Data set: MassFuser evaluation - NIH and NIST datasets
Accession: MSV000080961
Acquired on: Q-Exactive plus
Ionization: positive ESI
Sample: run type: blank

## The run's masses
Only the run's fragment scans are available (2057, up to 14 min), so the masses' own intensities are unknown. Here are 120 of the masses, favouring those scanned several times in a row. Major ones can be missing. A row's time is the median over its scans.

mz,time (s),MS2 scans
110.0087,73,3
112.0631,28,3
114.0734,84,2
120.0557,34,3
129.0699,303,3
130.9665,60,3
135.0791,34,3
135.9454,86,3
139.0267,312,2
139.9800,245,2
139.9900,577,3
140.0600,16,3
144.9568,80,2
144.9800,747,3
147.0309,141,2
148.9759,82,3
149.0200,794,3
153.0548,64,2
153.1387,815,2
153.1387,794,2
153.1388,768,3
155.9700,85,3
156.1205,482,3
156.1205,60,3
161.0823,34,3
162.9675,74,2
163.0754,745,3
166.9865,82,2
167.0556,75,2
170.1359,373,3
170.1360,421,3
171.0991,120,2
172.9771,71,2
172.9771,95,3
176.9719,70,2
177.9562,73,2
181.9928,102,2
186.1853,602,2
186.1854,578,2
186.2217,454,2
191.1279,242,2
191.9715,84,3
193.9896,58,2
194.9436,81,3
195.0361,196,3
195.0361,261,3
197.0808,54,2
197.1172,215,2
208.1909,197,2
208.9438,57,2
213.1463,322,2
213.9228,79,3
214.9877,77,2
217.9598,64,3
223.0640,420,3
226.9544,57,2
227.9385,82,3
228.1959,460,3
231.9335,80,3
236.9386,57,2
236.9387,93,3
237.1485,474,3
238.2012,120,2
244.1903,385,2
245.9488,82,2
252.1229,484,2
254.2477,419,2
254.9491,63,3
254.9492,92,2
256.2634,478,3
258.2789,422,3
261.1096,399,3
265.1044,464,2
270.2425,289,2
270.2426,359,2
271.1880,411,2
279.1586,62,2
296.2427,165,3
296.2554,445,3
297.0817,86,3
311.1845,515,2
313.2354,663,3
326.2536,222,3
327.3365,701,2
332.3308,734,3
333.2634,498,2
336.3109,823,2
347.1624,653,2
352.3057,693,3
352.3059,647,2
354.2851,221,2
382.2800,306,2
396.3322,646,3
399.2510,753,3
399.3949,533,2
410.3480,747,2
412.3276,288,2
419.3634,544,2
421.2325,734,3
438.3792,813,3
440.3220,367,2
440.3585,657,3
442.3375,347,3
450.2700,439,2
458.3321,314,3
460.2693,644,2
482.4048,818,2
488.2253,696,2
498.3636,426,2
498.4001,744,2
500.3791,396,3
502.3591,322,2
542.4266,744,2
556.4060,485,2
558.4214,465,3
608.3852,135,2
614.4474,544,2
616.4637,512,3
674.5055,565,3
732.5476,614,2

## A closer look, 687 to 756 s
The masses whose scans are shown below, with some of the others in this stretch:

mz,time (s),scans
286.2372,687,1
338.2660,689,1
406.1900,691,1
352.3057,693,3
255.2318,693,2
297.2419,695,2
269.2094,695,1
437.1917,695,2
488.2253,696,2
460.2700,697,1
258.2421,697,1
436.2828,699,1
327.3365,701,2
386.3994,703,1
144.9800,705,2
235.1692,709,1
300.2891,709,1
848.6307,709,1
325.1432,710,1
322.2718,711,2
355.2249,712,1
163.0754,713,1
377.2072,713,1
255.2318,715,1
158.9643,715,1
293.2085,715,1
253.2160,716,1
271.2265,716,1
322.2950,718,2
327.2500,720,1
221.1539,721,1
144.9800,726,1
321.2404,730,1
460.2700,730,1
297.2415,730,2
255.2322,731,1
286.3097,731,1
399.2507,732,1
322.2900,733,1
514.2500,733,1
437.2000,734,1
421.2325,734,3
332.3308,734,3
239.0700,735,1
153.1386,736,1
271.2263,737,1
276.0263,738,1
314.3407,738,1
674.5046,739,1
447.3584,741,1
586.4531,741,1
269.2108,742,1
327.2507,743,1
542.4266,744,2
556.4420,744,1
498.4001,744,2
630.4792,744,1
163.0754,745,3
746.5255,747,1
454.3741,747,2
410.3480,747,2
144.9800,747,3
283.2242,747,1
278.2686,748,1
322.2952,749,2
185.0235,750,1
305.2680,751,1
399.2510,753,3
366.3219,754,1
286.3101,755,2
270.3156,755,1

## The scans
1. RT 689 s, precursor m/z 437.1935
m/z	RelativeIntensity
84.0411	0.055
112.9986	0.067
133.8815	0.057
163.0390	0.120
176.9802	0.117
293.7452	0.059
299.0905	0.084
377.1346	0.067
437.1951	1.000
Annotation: Ion formula probably C24H30NaO6+.
Peak formulas, by exact mass:
- 163.0390 C9H7O3+
- 377.1346 C21H22NaO5+ (loss of C3H8O)
- 437.1951 C24H30NaO6+ precursor

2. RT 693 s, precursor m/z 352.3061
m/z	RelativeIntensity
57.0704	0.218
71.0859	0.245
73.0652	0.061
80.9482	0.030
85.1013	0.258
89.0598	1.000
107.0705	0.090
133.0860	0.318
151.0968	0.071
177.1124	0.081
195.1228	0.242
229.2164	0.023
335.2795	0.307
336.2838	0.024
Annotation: Ion C18H42NO5+, likely [M+NH4]+ of C18H38O5; structure open. Likely class: Organooxygen compounds.
Structure candidates for C18H38O5 [M+NH4]+, most likely first:
- 2-[2-[2-(2-decoxyethoxy)ethoxy]ethoxy]ethanol, CCCCCCCCCCOCCOCCOCCOCCO: 20%
- 2-[2-[2-[2-(8-methylnonoxy)ethoxy]ethoxy]ethoxy]ethanol, CC(C)CCCCCCCOCCOCCOCCOCCO: 5%
- something else: 75%
Peak formulas, by exact mass:
- 57.0704 C4H9+
- 71.0859 C5H11+
- 73.0652 C4H9O+
- 85.1013 C6H13+
- 107.0705 C4H11O3+
- 151.0968 C6H15O4+
- 195.1228 C8H19O5+
- 335.2795 C18H39O5+ (loss of NH3)

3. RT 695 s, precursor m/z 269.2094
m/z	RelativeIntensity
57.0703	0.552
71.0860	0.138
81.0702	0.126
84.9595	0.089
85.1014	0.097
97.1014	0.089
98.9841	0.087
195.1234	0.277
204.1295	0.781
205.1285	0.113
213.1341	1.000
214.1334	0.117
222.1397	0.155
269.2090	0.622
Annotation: No annotation.

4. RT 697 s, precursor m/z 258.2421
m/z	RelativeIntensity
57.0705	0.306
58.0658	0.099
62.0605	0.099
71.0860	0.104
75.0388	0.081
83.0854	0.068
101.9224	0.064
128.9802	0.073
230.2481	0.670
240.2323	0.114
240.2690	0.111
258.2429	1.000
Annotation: Ion C15H32NO2+, likely [M+H]+ of C15H31NO2; structure open.
Peak formulas, by exact mass:
- 57.0705 C4H9+
- 58.0658 C3H8N+
- 62.0605 C2H8NO+
- 71.0860 C5H11+
- 83.0854 C6H11+
- 230.2481 C14H32NO+ (loss of CO)
- 240.2323 C15H30NO+ (loss of H2O)
- 258.2429 C15H32NO2+ precursor

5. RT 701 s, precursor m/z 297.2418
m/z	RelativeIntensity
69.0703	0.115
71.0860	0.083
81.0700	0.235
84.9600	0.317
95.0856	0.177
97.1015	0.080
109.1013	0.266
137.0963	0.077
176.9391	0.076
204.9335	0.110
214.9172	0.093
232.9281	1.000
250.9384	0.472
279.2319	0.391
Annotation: Reads as inorganic or metal-containing ion.

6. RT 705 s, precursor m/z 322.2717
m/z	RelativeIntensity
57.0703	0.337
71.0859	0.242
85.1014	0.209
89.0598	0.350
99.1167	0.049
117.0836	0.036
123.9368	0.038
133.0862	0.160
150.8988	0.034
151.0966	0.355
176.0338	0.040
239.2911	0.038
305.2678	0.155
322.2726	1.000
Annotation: Ion formula C18H37NNaO2+; adduct and structure open. Likely class: Fatty Acyls. This ion alone may not settle the call.
Peak formulas, by exact mass:
- 57.0703 C4H9+
- 71.0859 C5H11+
- 85.1014 C6H13+
- 99.1167 C7H15+
- 322.2726 C18H37NNaO2+ precursor

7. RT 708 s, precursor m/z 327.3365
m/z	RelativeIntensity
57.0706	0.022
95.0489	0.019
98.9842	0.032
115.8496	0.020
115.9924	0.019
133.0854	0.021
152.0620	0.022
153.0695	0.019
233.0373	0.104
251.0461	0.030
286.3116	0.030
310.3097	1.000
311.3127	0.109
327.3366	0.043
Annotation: Mass differences fit NH3 to 310.3097. Formula candidates: C20H43N2O+, score 0.89. The first would be C20H42N2O as [M+H]+.

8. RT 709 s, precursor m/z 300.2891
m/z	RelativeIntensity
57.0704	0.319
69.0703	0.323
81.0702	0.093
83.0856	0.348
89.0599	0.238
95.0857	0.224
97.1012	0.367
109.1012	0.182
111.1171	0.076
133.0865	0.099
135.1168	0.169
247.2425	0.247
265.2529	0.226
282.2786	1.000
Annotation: Ion formula C18H38NO2+; adduct and structure open. Likely class: Fatty Acyls.
Peak formulas, by exact mass:
- 57.0704 C4H9+
- 69.0703 C5H9+
- 81.0702 C6H9+
- 83.0856 C6H11+
- 95.0857 C7H11+
- 97.1012 C7H13+
- 109.1012 C8H13+
- 111.1171 C8H15+
- 135.1168 C10H15+
- 247.2425 C18H31+ (loss of 2 H2O + NH3)
- 265.2529 C18H33O+ (loss of H2O + NH3)
- 282.2786 C18H36NO+ (loss of H2O)

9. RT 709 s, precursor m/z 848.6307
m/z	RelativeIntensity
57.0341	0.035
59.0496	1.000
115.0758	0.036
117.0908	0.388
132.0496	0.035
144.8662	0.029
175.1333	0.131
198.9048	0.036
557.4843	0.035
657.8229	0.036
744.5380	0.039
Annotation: [M+NH4]+ of C42H86O15, probably CC(O)COC(C)COC(C)COC(C)COC(C)COC(C)COC(C)COC(C)COC(C)COC(C)COC(C)COC(C)COC(C)COC(C)CO. Likely class: Organooxygen compounds.
Structure candidates for C42H86O15 [M+NH4]+, most likely first:
- CC(O)COC(C)COC(C)COC(C)COC(C)COC(C)COC(C)COC(C)COC(C)COC(C)COC(C)COC(C)COC(C)COC(C)CO: 79%
- something else: 21%
Peak formulas, by exact mass:
- 59.0496 C3H7O+
- 117.0908 C6H13O2+
- 175.1333 C9H19O3+

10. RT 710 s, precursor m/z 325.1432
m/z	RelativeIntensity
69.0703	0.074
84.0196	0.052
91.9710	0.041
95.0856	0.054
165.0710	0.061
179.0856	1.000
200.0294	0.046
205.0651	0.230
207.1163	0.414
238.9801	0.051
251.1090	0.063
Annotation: Ion C20H21O4+, likely [M+H]+ of C20H20O4; structure open.
Peak formulas, by exact mass:
- 69.0703 C5H9+
- 95.0856 C7H11+
- 165.0710 C13H9+
- 179.0856 C14H11+
- 205.0651 C15H9O+
- 207.1163 C16H15+

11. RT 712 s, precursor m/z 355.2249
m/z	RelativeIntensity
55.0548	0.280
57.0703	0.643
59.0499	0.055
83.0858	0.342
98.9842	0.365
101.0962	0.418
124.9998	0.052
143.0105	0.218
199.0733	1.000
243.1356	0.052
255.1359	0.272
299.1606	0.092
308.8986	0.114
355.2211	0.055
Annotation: Ion C16H36O6P+, likely [M+H]+ of C16H35O6P; structure open. Likely class: Organic phosphoric acids and derivatives.
Structure candidates for C16H35O6P [M+H]+, most likely first:
- CCCCOCCOP(=O)(OCCCC)OCCOCCCC (in silico): 22%
- something else: 78%
Peak formulas, by exact mass:
- 55.0548 C4H7+
- 57.0703 C4H9+
- 59.0499 C3H7O+
- 83.0858 C6H11+
- 98.9842 H4O4P+
- 101.0962 C6H13O+
- 124.9998 C2H6O4P+
- 143.0105 C2H8O5P+
- 199.0733 C6H16O5P+
- 243.1356 C9H24O5P+
- 255.1359 C10H24O5P+
- 299.1606 C12H28O6P+ (loss of C4H8)
- 355.2211 C16H36O6P+ precursor

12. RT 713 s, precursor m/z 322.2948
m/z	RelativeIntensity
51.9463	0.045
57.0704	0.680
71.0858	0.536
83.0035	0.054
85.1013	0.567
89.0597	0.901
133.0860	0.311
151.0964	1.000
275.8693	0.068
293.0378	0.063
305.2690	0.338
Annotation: [M+NH4]+ of C17H36O4; probably 2-[2-(2-undecoxyethoxy)ethoxy]ethanol, CCCCCCCCCCCOCCOCCOCCO or a near isomer. Likely class: Organooxygen compounds.
Peak formulas, by exact mass:
- 57.0704 C4H9+
- 71.0858 C5H11+
- 85.1013 C6H13+
- 151.0964 C6H15O4+
- 305.2690 C17H37O4+ (loss of NH3)

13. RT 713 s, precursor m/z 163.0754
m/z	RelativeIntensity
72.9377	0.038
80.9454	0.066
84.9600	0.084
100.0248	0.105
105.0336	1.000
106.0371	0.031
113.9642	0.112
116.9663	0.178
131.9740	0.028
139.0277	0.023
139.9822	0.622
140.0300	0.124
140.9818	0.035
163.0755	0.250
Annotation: Ion formula C10H11O2+; adduct and structure open.

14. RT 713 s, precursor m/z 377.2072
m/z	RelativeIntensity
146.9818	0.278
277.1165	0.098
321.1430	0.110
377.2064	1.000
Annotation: Appears at about the same time as scan 11, and together they fit one molecule, C16H35O6P, as [M+H]+ there and [M+Na]+ here. The ion is then C16H35NaO6P+.
Peak formulas, by exact mass:
- 146.9818 C2H5NaO4P+
- 277.1165 C10H23NaO5P+
- 321.1430 C12H27NaO6P+ (loss of C4H8)
- 377.2064 C16H35NaO6P+ precursor

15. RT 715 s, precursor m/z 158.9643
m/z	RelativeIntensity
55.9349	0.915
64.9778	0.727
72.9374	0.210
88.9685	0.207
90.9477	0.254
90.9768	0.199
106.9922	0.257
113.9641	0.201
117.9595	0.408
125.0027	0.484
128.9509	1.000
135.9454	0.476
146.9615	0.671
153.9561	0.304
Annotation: Reads as salt cluster ion.

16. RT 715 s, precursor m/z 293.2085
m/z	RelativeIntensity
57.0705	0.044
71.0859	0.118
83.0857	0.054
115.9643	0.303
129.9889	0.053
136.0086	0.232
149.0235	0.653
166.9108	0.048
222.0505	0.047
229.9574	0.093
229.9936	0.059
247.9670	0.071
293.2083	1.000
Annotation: Ion formula C16H30NaO3+; adduct and structure open. This ion alone may not settle the call.

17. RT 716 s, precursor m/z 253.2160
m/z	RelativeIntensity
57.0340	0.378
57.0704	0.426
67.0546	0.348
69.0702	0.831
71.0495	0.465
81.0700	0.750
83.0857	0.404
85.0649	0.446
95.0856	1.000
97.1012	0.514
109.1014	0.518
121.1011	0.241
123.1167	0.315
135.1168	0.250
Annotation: Ion formula C16H29O2+; adduct and structure open. Likely class: Fatty Acyls.
Peak formulas, by exact mass:
- 57.0340 C3H5O+
- 57.0704 C4H9+
- 67.0546 C5H7+
- 69.0702 C5H9+
- 71.0495 C4H7O+
- 81.0700 C6H9+
- 83.0857 C6H11+
- 85.0649 C5H9O+
- 95.0856 C7H11+
- 97.1012 C7H13+
- 109.1014 C8H13+
- 121.1011 C9H13+
- 123.1167 C9H15+
- 135.1168 C10H15+

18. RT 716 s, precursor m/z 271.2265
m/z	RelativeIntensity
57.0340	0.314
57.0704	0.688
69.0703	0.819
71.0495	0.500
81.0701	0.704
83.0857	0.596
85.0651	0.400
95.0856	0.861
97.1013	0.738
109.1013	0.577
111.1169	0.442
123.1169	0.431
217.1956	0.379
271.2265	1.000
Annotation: Ion formula C16H31O3+; adduct and structure open.
Peak formulas, by exact mass:
- 57.0340 C3H5O+
- 57.0704 C4H9+
- 69.0703 C5H9+
- 71.0495 C4H7O+
- 81.0701 C6H9+
- 83.0857 C6H11+
- 85.0651 C5H9O+
- 95.0856 C7H11+
- 97.1013 C7H13+
- 109.1013 C8H13+
- 111.1169 C8H15+
- 123.1169 C9H15+
- 217.1956 C16H25+ (loss of 3 H2O)
- 271.2265 C16H31O3+ precursor

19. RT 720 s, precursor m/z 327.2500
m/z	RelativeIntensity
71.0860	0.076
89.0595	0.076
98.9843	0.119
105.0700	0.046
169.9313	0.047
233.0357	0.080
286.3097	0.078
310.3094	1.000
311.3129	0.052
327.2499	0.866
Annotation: Appears at about the same time as scan 12, and the two masses fit one molecule, C17H36O4, as [M+NH4]+ there and [M+Na]+ here. That would make the ion C17H36NaO4+.

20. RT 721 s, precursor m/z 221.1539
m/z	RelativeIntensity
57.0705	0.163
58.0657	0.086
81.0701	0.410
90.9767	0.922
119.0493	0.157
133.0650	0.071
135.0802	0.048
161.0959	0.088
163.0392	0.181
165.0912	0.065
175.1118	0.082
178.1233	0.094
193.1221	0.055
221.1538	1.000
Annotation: Ion formula probably C14H21O2+.

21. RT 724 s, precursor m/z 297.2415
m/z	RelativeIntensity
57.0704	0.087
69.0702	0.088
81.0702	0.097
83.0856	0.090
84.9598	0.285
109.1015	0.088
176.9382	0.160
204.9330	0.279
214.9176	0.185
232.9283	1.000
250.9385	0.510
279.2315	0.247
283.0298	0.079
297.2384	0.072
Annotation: Reads as inorganic or metal-containing ion.

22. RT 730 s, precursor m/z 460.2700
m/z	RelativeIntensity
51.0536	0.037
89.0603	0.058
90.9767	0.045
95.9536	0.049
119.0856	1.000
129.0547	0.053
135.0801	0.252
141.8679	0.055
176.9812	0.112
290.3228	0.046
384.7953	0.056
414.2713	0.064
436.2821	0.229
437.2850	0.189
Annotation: Formula candidates: C26H38NO6+, score 0.17.

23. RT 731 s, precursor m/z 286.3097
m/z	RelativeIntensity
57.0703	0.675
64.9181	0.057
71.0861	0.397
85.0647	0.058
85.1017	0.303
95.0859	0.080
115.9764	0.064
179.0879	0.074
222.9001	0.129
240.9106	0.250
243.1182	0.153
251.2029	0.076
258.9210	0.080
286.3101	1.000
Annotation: Formula candidates: C18H40NO+, score 0.55. If C18H40NO+: assigned ions: 95.0859 C7H11+, 85.1017 C6H13+, 85.0647 C5H9O+, 71.0861 C5H11+, 57.0703 C4H9+.

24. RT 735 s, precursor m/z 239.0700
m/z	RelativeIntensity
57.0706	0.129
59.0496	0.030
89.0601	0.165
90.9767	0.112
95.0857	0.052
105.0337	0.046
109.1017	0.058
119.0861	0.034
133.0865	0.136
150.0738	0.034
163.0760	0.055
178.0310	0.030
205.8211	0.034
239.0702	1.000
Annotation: Ion formula probably C15H11O3+. This spectrum alone may not be enough to confirm it.

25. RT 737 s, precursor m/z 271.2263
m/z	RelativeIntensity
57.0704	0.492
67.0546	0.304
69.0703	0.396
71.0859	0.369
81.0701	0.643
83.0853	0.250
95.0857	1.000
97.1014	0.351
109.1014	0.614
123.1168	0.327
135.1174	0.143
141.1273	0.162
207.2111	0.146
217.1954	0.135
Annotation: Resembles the [M+H]+ spectrum of 8-hydroxy-8-(3-octyloxiran-2-yl)octanoic acid (CCCCCCCCC1OC1C(O)CCCCCCC(=O)O, m/z 315.2530); the precursor differs by -C2H4O. So [M+H]+ of C16H30O3. The link is tentative.
Peak formulas, by exact mass:
- 57.0704 C4H9+
- 67.0546 C5H7+
- 69.0703 C5H9+
- 71.0859 C5H11+
- 81.0701 C6H9+
- 83.0853 C6H11+
- 95.0857 C7H11+
- 97.1014 C7H13+
- 109.1014 C8H13+
- 123.1168 C9H15+
- 135.1174 C10H15+
- 141.1273 C9H17O+
- 217.1954 C16H25+ (loss of 3 H2O)

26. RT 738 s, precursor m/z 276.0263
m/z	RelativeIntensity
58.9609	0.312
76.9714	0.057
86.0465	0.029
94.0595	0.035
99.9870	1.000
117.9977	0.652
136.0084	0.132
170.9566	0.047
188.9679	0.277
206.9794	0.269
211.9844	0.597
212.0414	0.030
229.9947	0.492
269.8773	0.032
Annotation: Reads as inorganic or metal-containing ion.

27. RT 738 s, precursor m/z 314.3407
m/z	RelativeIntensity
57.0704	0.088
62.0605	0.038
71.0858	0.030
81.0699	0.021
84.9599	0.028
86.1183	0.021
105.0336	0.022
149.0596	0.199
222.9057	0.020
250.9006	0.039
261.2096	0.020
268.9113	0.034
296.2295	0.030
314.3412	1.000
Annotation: No annotation.

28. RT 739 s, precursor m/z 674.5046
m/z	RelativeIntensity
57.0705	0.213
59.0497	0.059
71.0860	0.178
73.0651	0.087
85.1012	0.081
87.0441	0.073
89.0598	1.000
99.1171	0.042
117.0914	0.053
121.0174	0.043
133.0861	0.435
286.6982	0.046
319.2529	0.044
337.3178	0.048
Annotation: Tentatively CCCCCCCCCCCOCCOCCOCCOCCOCCOCCOCCOCCOCCOCCOCCO or a related isomer (C33H68O12, [M+NH4]+). Likely class: Organooxygen compounds.
Peak formulas, by exact mass:
- 57.0705 C4H9+
- 59.0497 C3H7O+
- 71.0860 C5H11+
- 73.0651 C4H9O+
- 85.1012 C6H13+
- 87.0441 C4H7O2+
- 89.0598 C4H9O2+
- 99.1171 C7H15+
- 117.0914 C6H13O2+
- 133.0861 C6H13O3+

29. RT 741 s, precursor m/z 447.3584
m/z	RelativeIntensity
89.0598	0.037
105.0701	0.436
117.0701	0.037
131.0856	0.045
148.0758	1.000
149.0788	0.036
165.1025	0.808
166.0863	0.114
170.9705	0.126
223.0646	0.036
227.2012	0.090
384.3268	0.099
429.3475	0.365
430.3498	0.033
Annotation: Ion C27H47N2O3+, likely [M+H]+ of C27H46N2O3; structure open.
Peak formulas, by exact mass:
- 105.0701 C8H9+
- 131.0856 C10H11+
- 148.0758 C9H10NO+
- 165.1025 C9H13N2O+
- 166.0863 C9H12NO2+
- 227.2012 C14H27O2+
- 384.3268 C26H42NO+ (loss of CH5NO2)
- 429.3475 C27H45N2O2+ (loss of H2O)

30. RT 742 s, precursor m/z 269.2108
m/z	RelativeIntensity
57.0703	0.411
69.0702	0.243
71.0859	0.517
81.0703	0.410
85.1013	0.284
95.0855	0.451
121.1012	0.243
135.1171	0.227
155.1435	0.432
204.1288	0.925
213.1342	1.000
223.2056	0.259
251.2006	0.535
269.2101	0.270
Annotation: Mass differences fit H2O to 251.2006, CH2O2 to 223.2056.

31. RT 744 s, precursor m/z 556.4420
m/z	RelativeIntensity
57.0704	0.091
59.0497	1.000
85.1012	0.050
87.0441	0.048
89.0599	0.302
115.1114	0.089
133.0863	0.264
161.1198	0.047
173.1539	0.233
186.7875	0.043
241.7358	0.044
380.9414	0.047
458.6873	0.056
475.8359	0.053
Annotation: Ion C28H62NO9+, likely [M+NH4]+ of C28H58O9; structure open. Likely class: Organooxygen compounds.
Structure candidates for C28H58O9 [M+NH4]+, most likely first:
- CCCCOCC(C)OCC(C)OCC(C)OCC(C)OCC(C)OCC(C)OCC(C)OCC(C)O: 49%
- CCCCOC(C)COC(C)COC(C)COC(C)COC(C)COC(C)COC(C)COC(C)CO: 8%
- something else: 43%
Peak formulas, by exact mass:
- 57.0704 C4H9+
- 59.0497 C3H7O+
- 85.1012 C6H13+
- 87.0441 C4H7O2+
- 89.0599 C4H9O2+
- 115.1114 C7H15O+
- 133.0863 C6H13O3+
- 173.1539 C10H21O2+

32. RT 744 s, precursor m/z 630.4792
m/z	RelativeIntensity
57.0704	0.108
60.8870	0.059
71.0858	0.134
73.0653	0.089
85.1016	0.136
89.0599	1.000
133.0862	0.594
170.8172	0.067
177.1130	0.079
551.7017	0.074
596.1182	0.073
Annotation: Tentatively CCCCCCCCCCCOCCOCCOCCOCCOCCOCCOCCOCCOCCOCCO or a related isomer (C31H64O11, [M+NH4]+). Likely class: Organooxygen compounds.
Peak formulas, by exact mass:
- 57.0704 C4H9+
- 71.0858 C5H11+
- 73.0653 C4H9O+
- 85.1016 C6H13+
- 89.0599 C4H9O2+
- 133.0862 C6H13O3+
- 177.1130 C8H17O4+

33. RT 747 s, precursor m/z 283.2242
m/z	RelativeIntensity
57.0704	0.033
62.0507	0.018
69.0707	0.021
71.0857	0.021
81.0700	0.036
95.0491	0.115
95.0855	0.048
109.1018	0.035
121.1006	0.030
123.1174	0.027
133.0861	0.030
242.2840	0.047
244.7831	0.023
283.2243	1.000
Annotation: Ion C15H32NaO3+, likely [M+Na]+ of C15H32O3; structure open. This ion alone may not settle the call.
Peak formulas, by exact mass:
- 57.0704 C4H9+
- 69.0707 C5H9+
- 71.0857 C5H11+
- 81.0700 C6H9+
- 95.0855 C7H11+
- 109.1018 C8H13+
- 121.1006 C9H13+
- 123.1174 C9H15+
- 283.2243 C15H32NaO3+ precursor

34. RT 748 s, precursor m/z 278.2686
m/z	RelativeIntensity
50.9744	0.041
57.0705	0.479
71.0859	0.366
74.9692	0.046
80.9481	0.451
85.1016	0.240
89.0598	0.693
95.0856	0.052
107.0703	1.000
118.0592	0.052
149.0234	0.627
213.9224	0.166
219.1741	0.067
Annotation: Comes out with scan 33, and the two masses fit one molecule, C15H32O3, as [M+Na]+ there and [M+NH4]+ here. The ion is then C15H36NO3+.
Structure candidates for C15H32O3 [M+NH4]+, most likely first:
- 2-(2-undecoxyethoxy)ethanol, CCCCCCCCCCCOCCOCCO: 24%
- 2-[2-(9-methyldecoxy)ethoxy]ethanol, CC(C)CCCCCCCCOCCOCCO: 17%
- 2-[2-(8-methyldecoxy)ethoxy]ethanol, CCC(C)CCCCCCCOCCOCCO: 7%
- something else: 52%
Peak formulas, by exact mass:
- 57.0705 C4H9+
- 71.0859 C5H11+
- 85.1016 C6H13+
- 95.0856 C7H11+
- 107.0703 C4H11O3+

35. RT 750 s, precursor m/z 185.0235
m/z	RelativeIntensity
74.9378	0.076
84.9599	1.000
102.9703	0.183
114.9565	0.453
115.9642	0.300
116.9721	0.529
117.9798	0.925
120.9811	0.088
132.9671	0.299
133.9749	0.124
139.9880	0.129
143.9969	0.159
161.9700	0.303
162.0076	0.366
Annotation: Reads as inorganic or metal-containing ion.

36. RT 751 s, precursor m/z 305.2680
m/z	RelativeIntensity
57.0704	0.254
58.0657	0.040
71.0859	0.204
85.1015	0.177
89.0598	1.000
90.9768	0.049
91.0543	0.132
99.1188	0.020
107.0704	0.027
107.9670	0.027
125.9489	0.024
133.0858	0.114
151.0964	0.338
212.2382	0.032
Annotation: [M+H]+ of C17H36O4; probably 2-[2-(2-undecoxyethoxy)ethoxy]ethanol, CCCCCCCCCCCOCCOCCOCCO or a near isomer. Likely class: Organooxygen compounds.
Peak formulas, by exact mass:
- 57.0704 C4H9+
- 71.0859 C5H11+
- 85.1015 C6H13+
- 91.0543 C7H7+
- 151.0964 C6H15O4+

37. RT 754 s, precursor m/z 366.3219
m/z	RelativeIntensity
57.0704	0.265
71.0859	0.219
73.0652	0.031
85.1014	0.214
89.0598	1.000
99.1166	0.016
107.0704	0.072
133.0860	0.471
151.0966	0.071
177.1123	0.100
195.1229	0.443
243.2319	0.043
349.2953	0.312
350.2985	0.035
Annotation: Ion C19H44NO5+, likely [M+NH4]+ of C19H40O5; structure open. Likely class: Organooxygen compounds.
Structure candidates for C19H40O5 [M+NH4]+, most likely first:
- 2-[2-[2-(2-undecoxyethoxy)ethoxy]ethoxy]ethanol, CCCCCCCCCCCOCCOCCOCCOCCO: 49%
- something else: 51%
Peak formulas, by exact mass:
- 57.0704 C4H9+
- 71.0859 C5H11+
- 85.1014 C6H13+
- 107.0704 C4H11O3+
- 151.0966 C6H15O4+
- 195.1229 C8H19O5+
- 349.2953 C19H41O5+ (loss of NH3)

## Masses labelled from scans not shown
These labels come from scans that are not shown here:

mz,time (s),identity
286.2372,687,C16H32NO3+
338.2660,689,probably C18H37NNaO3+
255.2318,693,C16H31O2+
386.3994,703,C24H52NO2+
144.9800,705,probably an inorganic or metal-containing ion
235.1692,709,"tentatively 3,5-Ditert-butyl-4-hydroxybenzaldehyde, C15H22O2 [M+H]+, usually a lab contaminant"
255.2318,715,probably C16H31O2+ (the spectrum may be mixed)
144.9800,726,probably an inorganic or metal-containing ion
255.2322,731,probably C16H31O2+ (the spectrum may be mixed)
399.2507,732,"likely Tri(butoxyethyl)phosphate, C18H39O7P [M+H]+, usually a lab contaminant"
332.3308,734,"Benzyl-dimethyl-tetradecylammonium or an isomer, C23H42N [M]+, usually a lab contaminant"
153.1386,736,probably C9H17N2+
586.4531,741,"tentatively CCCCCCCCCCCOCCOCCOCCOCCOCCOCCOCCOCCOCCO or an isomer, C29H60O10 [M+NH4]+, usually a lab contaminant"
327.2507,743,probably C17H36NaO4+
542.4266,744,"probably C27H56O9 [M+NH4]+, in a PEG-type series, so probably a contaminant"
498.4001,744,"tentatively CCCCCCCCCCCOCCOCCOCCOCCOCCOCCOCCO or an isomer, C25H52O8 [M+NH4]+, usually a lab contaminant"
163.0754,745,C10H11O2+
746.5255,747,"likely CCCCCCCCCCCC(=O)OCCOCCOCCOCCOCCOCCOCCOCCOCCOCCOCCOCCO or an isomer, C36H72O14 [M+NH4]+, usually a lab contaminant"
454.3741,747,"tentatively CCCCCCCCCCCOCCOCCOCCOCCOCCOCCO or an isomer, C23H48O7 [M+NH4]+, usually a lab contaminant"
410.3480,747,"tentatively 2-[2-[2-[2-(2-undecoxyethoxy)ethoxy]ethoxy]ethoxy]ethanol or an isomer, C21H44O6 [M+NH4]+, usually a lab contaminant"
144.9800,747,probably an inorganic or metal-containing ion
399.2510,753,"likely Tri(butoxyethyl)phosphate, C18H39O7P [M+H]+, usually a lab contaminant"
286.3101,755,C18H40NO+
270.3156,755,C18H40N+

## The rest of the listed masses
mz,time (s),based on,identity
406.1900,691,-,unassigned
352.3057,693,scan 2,"probably C18H38O5 [M+NH4]+, in a PEG-type series, so probably a contaminant"
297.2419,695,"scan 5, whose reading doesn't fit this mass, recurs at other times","unassigned (perhaps background, or a peak's tail)"
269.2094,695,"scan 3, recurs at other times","unassigned (perhaps background, or a peak's tail)"
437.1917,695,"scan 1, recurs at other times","tentatively C24H30NaO6+ (perhaps background, or a peak's tail)"
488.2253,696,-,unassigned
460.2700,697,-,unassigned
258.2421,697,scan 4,probably C15H31NO2 [M+H]+
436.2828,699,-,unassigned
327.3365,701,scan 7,unassigned
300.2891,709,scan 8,C18H38NO2+
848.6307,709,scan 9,"likely CC(O)COC(C)COC(C)COC(C)COC(C)COC(C)COC(C)COC(C)COC(C)COC(C)COC(C)COC(C)COC(C)COC(C)CO, C42H86O15 [M+NH4]+, usually a lab contaminant"
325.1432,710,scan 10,probably C20H20O4 [M+H]+
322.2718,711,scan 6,probably C18H37NNaO2+
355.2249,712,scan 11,probably C16H35O6P [M+H]+
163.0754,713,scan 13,probably C10H11O2+
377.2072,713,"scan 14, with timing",probably [M+Na]+ of the molecule that gives 355.2249 (C16H35O6P)
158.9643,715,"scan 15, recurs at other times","probably a salt cluster ion (perhaps background, or a peak's tail)"
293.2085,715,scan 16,probably C16H30NaO3+
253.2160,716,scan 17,C16H29O2+
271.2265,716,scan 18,C16H31O3+
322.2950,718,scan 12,"likely 2-[2-(2-undecoxyethoxy)ethoxy]ethanol or an isomer, C17H36O4 [M+NH4]+, usually a lab contaminant"
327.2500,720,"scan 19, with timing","probably [M+Na]+ of the molecule that gives 322.2950 (likely 2-[2-(2-undecoxyethoxy)ethoxy]ethanol or an isomer), usually a lab contaminant"
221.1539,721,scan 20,tentatively C14H21O2+
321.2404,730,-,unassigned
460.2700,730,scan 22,unassigned
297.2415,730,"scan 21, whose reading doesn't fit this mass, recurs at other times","unassigned (perhaps background, or a peak's tail)"
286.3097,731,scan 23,unassigned
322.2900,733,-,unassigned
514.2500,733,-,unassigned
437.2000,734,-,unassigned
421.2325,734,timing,"probably [M+Na]+ of the molecule that gives 399.2507 (likely Tri(butoxyethyl)phosphate), usually a lab contaminant"
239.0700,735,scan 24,tentatively C15H11O3+
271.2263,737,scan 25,probably C16H30O3 [M+H]+
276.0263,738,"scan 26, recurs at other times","probably an inorganic or metal-containing ion (perhaps background, or a peak's tail)"
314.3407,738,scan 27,unassigned
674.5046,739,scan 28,"tentatively CCCCCCCCCCCOCCOCCOCCOCCOCCOCCOCCOCCOCCOCCOCCO or an isomer, C33H68O12 [M+NH4]+, usually a lab contaminant"
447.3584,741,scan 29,probably C27H46N2O3 [M+H]+
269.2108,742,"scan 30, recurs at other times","unassigned (perhaps background, or a peak's tail)"
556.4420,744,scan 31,probably C28H58O9 [M+NH4]+
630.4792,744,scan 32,"tentatively CCCCCCCCCCCOCCOCCOCCOCCOCCOCCOCCOCCOCCOCCO or an isomer, C31H64O11 [M+NH4]+, usually a lab contaminant"
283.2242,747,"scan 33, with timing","probably [M+Na]+ of the molecule that gives 278.2686 (C15H32O3), in a PEG-type series, so probably a contaminant"
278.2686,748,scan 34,"probably C15H32O3 [M+NH4]+, in a PEG-type series, so probably a contaminant"
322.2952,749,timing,"probably [M+NH4]+ of the molecule that gives 305.2680 (likely 2-[2-(2-undecoxyethoxy)ethoxy]ethanol or an isomer), usually a lab contaminant"
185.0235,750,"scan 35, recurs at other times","probably an inorganic or metal-containing ion (perhaps background, or a peak's tail)"
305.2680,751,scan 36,"likely 2-[2-(2-undecoxyethoxy)ethoxy]ethanol or an isomer, C17H36O4 [M+H]+, usually a lab contaminant"
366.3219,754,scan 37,"probably C19H40O5 [M+NH4]+, in a PEG-type series, so probably a contaminant"

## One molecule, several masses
- At 712 s, 2 masses probably come from one molecule, C16H35O6P: 355.2249 [M+H]+ and 377.2072 [M+Na]+.
- At 718 s, 2 masses probably come from one molecule, likely 2-[2-(2-undecoxyethoxy)ethoxy]ethanol or an isomer (C17H36O4), usually a lab contaminant: 322.2950 [M+NH4]+ and 327.2500 [M+Na]+.
- At 732 s, 2 masses probably come from one molecule, likely Tri(butoxyethyl)phosphate (C18H39O7P), usually a lab contaminant: 399.2507 [M+H]+ and 421.2325 [M+Na]+.
- At 748 s, 2 masses probably come from one molecule, C15H32O3, in a PEG-type series, so probably a contaminant: 278.2686 [M+NH4]+ and 283.2242 [M+Na]+.
- At 751 s, 2 masses probably come from one molecule, likely 2-[2-(2-undecoxyethoxy)ethoxy]ethanol or an isomer (C17H36O4), usually a lab contaminant: 305.2680 [M+H]+ and 322.2952 [M+NH4]+.